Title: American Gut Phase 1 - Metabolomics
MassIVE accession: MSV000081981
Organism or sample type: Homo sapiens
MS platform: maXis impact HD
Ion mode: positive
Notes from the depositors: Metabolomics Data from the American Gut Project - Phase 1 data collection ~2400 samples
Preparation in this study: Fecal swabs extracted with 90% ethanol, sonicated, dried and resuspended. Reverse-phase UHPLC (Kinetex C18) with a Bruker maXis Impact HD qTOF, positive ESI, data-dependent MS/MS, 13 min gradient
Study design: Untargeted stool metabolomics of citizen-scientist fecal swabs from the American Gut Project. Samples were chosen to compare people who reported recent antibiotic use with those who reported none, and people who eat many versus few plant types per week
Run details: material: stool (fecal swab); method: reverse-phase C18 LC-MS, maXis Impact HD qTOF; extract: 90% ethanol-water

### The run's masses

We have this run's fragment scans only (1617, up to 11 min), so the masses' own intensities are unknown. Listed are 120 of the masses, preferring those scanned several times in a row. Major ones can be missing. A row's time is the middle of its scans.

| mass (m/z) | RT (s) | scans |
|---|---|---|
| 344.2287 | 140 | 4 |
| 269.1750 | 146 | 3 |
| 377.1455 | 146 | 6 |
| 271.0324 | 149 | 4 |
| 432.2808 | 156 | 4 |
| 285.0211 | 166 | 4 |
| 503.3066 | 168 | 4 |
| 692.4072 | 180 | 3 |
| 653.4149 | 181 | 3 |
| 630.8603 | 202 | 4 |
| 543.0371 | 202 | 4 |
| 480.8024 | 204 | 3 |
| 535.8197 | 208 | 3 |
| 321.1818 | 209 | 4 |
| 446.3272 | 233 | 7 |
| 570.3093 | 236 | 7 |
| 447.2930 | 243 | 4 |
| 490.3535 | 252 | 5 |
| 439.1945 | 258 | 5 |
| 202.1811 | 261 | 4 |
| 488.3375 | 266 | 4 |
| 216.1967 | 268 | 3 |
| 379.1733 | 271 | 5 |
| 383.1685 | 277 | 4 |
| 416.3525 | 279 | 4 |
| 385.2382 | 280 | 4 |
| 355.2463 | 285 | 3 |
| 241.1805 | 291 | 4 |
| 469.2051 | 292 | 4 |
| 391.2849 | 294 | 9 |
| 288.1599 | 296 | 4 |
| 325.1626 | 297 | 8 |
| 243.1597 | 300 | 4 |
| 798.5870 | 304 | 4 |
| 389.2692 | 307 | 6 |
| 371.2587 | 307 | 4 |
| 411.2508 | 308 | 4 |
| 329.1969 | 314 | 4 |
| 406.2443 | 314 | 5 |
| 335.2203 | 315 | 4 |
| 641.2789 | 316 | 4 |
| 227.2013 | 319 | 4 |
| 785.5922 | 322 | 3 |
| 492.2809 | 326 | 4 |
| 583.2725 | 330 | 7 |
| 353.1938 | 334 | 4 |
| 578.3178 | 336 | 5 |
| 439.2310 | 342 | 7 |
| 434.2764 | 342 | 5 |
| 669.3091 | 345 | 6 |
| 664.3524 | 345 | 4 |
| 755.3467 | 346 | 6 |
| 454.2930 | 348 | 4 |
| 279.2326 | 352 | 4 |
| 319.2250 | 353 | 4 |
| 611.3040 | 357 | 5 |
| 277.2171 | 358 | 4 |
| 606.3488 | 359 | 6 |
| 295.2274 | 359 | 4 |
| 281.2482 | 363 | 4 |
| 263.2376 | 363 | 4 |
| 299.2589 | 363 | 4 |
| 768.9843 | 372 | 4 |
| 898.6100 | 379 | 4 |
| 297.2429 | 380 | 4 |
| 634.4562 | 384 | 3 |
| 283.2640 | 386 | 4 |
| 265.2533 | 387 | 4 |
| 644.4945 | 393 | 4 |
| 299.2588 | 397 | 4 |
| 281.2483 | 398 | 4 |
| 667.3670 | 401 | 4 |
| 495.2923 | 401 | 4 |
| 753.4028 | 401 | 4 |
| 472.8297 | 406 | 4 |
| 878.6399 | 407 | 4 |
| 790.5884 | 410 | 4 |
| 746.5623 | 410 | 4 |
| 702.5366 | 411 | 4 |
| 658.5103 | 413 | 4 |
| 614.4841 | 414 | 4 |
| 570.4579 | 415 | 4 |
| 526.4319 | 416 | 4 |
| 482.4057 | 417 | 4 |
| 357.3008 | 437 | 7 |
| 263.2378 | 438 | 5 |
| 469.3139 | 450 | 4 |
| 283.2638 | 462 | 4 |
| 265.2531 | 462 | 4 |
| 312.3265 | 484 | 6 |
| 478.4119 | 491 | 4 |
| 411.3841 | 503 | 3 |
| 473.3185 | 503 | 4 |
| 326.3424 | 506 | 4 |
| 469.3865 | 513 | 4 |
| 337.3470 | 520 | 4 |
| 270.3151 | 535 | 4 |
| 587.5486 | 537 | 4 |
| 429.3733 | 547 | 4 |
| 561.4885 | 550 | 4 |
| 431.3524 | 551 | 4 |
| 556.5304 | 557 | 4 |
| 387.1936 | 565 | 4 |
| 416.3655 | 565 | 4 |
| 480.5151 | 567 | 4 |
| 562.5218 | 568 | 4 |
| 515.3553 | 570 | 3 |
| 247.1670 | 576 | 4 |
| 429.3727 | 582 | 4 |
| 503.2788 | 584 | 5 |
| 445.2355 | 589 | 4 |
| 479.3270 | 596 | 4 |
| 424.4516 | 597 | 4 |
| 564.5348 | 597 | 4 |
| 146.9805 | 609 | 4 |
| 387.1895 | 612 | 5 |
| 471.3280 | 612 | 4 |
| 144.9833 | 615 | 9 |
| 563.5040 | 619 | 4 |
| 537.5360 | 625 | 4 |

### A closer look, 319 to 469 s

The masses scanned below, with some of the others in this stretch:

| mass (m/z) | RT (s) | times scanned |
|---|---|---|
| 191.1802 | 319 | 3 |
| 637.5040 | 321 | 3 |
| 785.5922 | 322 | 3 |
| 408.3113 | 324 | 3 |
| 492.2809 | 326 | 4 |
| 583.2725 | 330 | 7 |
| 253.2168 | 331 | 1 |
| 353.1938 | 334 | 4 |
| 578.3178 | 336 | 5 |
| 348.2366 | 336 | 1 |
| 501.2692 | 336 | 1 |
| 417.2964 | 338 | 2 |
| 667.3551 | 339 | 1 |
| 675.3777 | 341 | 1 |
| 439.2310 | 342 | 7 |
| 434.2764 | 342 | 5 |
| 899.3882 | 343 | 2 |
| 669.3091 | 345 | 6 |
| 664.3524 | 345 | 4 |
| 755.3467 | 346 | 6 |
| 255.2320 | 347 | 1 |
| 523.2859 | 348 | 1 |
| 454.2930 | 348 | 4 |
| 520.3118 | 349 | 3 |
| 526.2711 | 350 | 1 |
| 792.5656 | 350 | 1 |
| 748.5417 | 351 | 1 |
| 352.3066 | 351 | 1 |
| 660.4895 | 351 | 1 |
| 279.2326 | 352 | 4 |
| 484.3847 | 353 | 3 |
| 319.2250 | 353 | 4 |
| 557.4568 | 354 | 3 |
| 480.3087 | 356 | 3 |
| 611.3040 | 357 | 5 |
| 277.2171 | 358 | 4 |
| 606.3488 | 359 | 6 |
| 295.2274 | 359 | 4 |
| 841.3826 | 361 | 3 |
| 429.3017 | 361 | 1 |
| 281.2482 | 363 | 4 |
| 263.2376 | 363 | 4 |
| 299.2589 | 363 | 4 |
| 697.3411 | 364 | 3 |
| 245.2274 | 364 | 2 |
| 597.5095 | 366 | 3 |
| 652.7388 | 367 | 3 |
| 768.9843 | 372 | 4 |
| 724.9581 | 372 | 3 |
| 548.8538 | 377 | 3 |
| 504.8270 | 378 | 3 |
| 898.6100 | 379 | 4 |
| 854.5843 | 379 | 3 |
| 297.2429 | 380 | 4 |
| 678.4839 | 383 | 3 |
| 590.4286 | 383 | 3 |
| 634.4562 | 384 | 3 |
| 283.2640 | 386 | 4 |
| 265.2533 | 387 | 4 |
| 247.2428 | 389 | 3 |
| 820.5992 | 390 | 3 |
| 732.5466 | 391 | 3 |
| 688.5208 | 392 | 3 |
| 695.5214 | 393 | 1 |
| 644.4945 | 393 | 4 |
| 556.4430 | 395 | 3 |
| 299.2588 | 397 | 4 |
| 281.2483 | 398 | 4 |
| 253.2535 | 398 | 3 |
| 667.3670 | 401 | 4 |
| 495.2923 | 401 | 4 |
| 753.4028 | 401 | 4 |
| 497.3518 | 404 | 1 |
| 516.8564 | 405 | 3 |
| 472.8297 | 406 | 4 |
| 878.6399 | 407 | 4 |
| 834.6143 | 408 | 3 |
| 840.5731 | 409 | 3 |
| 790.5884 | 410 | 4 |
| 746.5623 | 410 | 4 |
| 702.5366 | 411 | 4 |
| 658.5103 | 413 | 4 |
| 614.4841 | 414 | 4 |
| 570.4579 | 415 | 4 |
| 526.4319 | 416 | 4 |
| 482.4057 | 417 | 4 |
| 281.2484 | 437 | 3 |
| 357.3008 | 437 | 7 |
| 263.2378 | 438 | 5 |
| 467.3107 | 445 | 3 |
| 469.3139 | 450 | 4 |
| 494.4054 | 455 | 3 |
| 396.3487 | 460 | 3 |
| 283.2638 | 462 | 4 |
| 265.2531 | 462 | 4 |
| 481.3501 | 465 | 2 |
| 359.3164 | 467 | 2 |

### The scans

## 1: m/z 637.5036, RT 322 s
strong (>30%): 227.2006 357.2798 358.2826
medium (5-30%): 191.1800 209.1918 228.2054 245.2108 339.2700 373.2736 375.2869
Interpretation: No annotation.

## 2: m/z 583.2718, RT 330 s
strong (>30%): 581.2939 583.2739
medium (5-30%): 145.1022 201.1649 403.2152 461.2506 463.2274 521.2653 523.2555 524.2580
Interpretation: Best ion formula, uncertain: C27H44NaO12+. A better scan would help confirm this.

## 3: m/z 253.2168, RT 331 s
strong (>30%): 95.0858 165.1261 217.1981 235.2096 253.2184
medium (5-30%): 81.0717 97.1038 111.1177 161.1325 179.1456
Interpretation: Best ion formula, uncertain: C16H29O2+. This ion alone may not settle the call.

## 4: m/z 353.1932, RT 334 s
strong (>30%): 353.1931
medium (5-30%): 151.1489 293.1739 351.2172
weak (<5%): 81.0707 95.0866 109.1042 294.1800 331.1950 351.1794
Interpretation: Precursor loses C2H4O2 to 293.1739. Low-mass fragments fit 151.1489 C11H19+, 95.0866 C7H11+, 81.0707 C6H9+.

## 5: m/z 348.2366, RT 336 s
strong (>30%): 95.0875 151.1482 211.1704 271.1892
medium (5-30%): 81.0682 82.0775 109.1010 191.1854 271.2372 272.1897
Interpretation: Best ion formula, uncertain: C17H34NO6+. A better scan would help confirm this.
Assigned peaks:
  211.1704 C13H23O2+
  151.1482 C11H19+
  109.1010 C8H13+

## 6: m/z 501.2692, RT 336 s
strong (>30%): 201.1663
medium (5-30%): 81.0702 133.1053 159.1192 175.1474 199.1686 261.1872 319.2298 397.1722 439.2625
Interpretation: Ion formula C25H41O10+; adduct and structure open. A better scan would help confirm this. Much of the strong signal is not assigned to this ion.

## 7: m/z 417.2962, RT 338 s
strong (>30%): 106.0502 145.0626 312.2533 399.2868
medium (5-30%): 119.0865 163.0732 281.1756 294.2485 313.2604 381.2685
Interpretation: Best ion formula, uncertain: C21H41N2O6+. A better scan would help confirm this.

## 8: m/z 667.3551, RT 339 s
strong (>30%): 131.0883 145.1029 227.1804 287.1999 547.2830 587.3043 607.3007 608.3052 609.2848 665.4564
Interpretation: Low-mass fragments fit 145.1029 C11H13+.

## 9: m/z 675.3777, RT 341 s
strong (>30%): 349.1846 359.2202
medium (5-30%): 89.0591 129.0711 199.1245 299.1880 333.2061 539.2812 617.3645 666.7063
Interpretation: Low-mass fragments fit 129.0711 C10H9+.

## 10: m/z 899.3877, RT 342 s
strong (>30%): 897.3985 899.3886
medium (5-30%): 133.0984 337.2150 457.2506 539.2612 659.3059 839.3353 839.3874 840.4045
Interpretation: Best ion formula, uncertain: C41H64NaO20+. A better scan would help confirm this.

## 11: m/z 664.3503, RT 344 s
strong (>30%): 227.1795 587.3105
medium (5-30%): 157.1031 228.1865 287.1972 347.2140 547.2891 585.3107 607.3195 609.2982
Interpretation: Unassigned.

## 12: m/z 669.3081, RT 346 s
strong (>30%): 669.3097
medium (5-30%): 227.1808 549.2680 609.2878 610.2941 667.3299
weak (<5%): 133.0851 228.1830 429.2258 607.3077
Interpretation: Best ion formula, uncertain: C31H50NaO14+. A better scan would help confirm this.

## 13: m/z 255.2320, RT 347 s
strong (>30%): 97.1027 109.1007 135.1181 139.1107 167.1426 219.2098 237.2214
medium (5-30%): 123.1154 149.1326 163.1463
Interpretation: Ion formula C16H31O2+; adduct and structure open. A better scan would help confirm this.

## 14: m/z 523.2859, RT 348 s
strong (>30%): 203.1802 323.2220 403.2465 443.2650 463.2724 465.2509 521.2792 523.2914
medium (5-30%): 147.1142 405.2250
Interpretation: Likely formula C26H44O9 ([M+Na]+, ion C26H44NaO9+).

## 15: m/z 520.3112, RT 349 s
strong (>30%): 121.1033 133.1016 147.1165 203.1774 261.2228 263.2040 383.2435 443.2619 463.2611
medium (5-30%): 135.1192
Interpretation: Ion formula C25H46NO10+; adduct and structure open. A better scan would help confirm this.

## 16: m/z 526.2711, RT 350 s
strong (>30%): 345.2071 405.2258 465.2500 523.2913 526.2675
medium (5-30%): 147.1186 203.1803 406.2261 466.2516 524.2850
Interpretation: Low-mass fragments fit 147.1186 C11H15+.

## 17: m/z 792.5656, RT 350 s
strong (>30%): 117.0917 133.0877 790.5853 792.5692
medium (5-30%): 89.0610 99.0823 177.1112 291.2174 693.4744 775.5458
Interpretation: Precursor loses NH3 to 775.5458. Low-mass fragments fit 89.0610 C4H9O2+. Possible markers: 89.0610 (polyethylene glycol unit).

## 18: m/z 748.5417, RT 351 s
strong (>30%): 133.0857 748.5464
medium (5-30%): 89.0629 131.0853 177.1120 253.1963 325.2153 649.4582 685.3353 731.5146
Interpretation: Best ion formula, uncertain: C36H78NO14+. A better scan would help confirm this.

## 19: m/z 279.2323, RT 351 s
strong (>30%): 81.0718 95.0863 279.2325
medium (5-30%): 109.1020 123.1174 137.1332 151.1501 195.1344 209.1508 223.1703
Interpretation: Ion formula C18H31O2+; adduct and structure open. Class: Fatty Acyls.
Assigned peaks:
  279.2325 C18H31O2+ (precursor)
  223.1703 C14H23O2+ loss of C4H8
  137.1332 C10H17+
  123.1174 C9H15+
  109.1020 C8H13+
  95.0863 C7H11+

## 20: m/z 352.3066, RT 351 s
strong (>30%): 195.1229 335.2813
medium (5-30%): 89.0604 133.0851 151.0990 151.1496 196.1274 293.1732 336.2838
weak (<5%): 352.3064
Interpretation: Best ion formula, uncertain: C18H42NO5+. A better scan would help confirm this.

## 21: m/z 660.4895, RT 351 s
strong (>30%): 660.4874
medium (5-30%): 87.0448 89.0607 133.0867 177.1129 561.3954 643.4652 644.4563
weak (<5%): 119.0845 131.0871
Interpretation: Precursor loses NH3 to 643.4652. Low-mass fragments fit 131.0871 C10H11+, 89.0607 C4H9O2+, 87.0448 C4H7O2+. Possible markers: 89.0607 (polyethylene glycol unit).

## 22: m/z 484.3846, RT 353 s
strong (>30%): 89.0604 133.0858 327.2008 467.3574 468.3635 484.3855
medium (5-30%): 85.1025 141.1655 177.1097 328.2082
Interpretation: Best ion formula, uncertain: C24H54NO8+. A better scan would help confirm this.

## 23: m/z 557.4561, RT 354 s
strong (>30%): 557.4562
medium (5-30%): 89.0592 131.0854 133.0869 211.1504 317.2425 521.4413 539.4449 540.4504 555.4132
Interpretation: Low-mass fragments fit 133.0869 C6H13O3+. Possible markers: 133.0869 (polyethylene glycol unit).

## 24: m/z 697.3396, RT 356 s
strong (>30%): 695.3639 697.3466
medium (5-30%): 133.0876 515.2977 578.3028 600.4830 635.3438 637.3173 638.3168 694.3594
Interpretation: Best ion formula, uncertain: C33H54NaO14+. A better scan would help confirm this.

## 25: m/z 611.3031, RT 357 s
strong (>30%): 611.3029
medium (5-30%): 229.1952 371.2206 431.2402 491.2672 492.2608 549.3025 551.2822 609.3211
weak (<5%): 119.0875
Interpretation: Precursor loses C6H12O6 to 431.2402.

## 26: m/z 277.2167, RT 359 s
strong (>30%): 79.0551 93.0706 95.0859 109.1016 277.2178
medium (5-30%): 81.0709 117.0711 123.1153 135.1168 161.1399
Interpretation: Ion formula C18H29O2+; adduct and structure open.

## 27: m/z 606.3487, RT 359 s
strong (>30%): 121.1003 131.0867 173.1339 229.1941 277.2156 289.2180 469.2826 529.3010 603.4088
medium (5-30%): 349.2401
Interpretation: Best ion formula, uncertain: C29H52NO12+. A better scan would help confirm this.

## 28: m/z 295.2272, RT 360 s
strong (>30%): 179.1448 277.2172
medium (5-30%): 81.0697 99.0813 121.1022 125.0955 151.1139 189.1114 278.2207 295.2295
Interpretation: Tentative: FA 18:3;O (C18H30O3, [M+H]+). Class: fatty acid.
Assigned peaks:
  295.2295 C18H31O3+ (precursor)
  277.2172 C18H29O2+ loss of H2O
  179.1448 C12H19O+
  121.1022 C9H13+
  99.0813 C6H11O+
  81.0697 C6H9+

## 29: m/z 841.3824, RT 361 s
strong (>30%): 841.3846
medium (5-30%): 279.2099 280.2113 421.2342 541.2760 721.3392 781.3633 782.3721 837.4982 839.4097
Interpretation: Best ion formula, uncertain: C39H62NaO18+. This ion alone may not settle the call.

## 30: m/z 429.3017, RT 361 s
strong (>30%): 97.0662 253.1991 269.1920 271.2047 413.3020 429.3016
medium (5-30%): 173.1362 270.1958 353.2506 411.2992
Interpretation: Best ion formula, uncertain: C27H41O4+.

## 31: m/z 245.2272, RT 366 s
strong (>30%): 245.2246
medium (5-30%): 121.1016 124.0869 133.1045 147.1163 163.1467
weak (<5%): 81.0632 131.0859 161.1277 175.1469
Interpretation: Low-mass fragments fit 131.0859 C10H11+, 121.1016 C9H13+.

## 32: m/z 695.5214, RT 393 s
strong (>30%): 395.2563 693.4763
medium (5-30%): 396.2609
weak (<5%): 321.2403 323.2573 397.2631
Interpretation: Ion formula C42H72NaO6+; adduct and structure open. This ion alone may not settle the call.

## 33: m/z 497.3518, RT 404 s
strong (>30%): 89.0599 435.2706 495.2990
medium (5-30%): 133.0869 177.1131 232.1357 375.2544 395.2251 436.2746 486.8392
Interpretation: Low-mass fragments fit 133.0869 C6H13O3+, 89.0599 C4H9O2+. Possible markers: 133.0869 (polyethylene glycol unit), 89.0599 (polyethylene glycol unit).

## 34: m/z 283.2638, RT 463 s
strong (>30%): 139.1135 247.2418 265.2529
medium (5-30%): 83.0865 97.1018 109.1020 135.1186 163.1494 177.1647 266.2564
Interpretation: Ion formula C18H35O2+; adduct and structure open.

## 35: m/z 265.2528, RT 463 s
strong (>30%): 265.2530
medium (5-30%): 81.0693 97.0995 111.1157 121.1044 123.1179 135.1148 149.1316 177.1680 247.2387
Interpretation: Ion formula C18H33O+; adduct and structure open. A better scan would help confirm this.

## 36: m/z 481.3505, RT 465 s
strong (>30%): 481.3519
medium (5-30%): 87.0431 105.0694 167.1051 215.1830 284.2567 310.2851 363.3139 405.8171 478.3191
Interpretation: Best ion formula, uncertain: C26H50NaO6+. This ion alone may not settle the call.

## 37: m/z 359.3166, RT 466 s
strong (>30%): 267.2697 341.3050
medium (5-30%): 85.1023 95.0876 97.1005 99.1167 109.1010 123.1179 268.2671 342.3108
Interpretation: A weak lead: MG 18:0, C21H42O4, [M+H]+.
Assigned peaks:
  267.2697 C18H35O+ loss of C3H8O3
  123.1179 C9H15+
  109.1010 C8H13+
  99.1167 C7H15+
  85.1023 C6H13+

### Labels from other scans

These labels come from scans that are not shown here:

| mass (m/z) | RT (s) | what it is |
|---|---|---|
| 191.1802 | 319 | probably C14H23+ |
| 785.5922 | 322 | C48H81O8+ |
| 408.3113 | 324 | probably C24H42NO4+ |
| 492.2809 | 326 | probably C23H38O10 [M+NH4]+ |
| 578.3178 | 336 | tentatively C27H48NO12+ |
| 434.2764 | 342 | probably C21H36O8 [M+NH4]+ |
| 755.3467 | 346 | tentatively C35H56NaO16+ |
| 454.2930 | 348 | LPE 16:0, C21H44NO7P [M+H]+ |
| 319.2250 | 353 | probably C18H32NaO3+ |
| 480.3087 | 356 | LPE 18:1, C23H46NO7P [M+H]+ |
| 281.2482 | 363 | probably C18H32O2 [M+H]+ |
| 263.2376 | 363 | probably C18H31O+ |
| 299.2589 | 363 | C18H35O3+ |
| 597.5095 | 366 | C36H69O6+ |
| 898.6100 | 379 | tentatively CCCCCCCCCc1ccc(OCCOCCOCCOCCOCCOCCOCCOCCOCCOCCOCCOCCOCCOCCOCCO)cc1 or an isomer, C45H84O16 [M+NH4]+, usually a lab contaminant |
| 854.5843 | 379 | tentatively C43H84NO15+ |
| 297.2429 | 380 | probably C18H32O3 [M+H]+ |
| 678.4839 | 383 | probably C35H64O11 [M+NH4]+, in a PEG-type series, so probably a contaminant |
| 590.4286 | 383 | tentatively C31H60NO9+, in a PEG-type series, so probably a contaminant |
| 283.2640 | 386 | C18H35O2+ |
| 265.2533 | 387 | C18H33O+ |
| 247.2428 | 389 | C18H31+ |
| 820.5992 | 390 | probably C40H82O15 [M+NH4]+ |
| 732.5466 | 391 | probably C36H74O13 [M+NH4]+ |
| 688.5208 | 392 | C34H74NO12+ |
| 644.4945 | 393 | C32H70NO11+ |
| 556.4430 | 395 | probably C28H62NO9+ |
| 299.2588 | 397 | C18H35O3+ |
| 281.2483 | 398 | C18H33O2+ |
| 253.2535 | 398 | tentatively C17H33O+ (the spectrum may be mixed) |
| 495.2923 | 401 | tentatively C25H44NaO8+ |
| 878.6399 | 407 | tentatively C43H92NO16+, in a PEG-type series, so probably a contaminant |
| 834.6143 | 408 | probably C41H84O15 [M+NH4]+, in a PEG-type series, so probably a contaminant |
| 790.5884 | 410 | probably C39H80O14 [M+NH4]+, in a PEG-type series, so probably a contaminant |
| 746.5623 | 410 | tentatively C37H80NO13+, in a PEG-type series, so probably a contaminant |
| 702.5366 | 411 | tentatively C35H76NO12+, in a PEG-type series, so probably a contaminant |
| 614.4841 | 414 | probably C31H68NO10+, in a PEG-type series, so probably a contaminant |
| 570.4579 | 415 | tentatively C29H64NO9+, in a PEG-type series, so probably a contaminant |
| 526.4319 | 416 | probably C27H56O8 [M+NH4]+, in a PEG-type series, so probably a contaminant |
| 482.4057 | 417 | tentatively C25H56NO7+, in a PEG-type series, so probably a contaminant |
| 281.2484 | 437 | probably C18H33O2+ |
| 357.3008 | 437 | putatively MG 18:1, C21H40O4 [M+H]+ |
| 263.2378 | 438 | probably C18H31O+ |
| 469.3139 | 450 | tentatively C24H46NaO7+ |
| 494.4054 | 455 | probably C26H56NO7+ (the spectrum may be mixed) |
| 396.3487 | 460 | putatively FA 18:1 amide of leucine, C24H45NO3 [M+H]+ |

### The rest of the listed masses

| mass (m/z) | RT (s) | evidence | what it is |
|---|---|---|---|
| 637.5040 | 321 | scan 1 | unassigned |
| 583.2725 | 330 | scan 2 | tentatively C27H44NaO12+ |
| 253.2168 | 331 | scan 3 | tentatively C16H29O2+ |
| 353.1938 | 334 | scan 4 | unassigned |
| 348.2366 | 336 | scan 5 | tentatively C17H34NO6+ |
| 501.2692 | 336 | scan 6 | probably C25H41O10+ (the spectrum may be mixed) |
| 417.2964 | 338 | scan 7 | tentatively C21H41N2O6+ |
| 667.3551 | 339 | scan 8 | unassigned |
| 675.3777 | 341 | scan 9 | unassigned |
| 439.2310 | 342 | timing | probably [M+Na]+ of the molecule that gives 434.2764 (C21H36O8) |
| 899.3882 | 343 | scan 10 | tentatively C41H64NaO20+ |
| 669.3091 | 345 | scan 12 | tentatively C31H50NaO14+ |
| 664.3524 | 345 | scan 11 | unassigned |
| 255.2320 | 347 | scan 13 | probably C16H31O2+ |
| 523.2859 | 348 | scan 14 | probably C26H44O9 [M+Na]+ |
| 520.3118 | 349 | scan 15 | probably C25H46NO10+ |
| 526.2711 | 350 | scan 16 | unassigned |
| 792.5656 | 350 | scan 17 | unassigned |
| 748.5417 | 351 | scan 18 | tentatively C36H78NO14+ |
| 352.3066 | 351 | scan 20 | tentatively C18H42NO5+ |
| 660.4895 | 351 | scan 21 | unassigned |
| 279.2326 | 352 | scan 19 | C18H31O2+ |
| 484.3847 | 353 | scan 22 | tentatively C24H54NO8+ |
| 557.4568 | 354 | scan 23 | unassigned |
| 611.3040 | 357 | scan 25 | unassigned |
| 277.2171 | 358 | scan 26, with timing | probably [M+H-H2O]+ of the molecule that gives 295.2274 (tentatively FA 18:3;O or an isomer) |
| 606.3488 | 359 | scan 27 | tentatively C29H52NO12+ |
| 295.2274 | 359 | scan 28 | tentatively FA 18:3;O or an isomer, C18H30O3 [M+H]+ |
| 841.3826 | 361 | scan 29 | tentatively C39H62NaO18+ |
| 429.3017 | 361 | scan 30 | tentatively C27H41O4+ |
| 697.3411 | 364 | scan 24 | tentatively C33H54NaO14+ |
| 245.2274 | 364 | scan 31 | unassigned |
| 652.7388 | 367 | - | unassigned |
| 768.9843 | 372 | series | likely a PEG-type polymer or detergent, in a series 44.026 Da apart in neutral mass |
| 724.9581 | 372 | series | likely a PEG-type polymer or detergent, in a series 44.026 Da apart in neutral mass |
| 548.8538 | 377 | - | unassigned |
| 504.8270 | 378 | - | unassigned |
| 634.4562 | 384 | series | likely a PEG-type polymer or detergent, in a series 44.026 Da apart in neutral mass |
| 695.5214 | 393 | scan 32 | probably C42H72NaO6+ |
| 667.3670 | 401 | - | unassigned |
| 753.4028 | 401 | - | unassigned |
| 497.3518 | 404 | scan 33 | unassigned |
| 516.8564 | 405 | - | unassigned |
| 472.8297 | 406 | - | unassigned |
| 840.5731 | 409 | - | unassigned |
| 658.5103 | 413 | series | likely a PEG-type polymer or detergent, in a series 44.026 Da apart in neutral mass |
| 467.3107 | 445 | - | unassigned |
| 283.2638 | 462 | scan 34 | probably C18H35O2+ |
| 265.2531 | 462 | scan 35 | probably C18H33O+ |
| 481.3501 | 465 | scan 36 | tentatively C26H50NaO6+ |
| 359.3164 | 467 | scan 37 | tentatively MG 18:0, C21H42O4 [M+H]+ |

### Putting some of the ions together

- At 342 s, 2 masses probably come from one molecule, C21H36O8: 434.2764 [M+NH4]+ and 439.2310 [M+Na]+.
- At 359 s, 2 masses probably come from one molecule, tentatively FA 18:3;O or an isomer (C18H30O3): 295.2274 [M+H]+ and 277.2171 [M+H-H2O]+.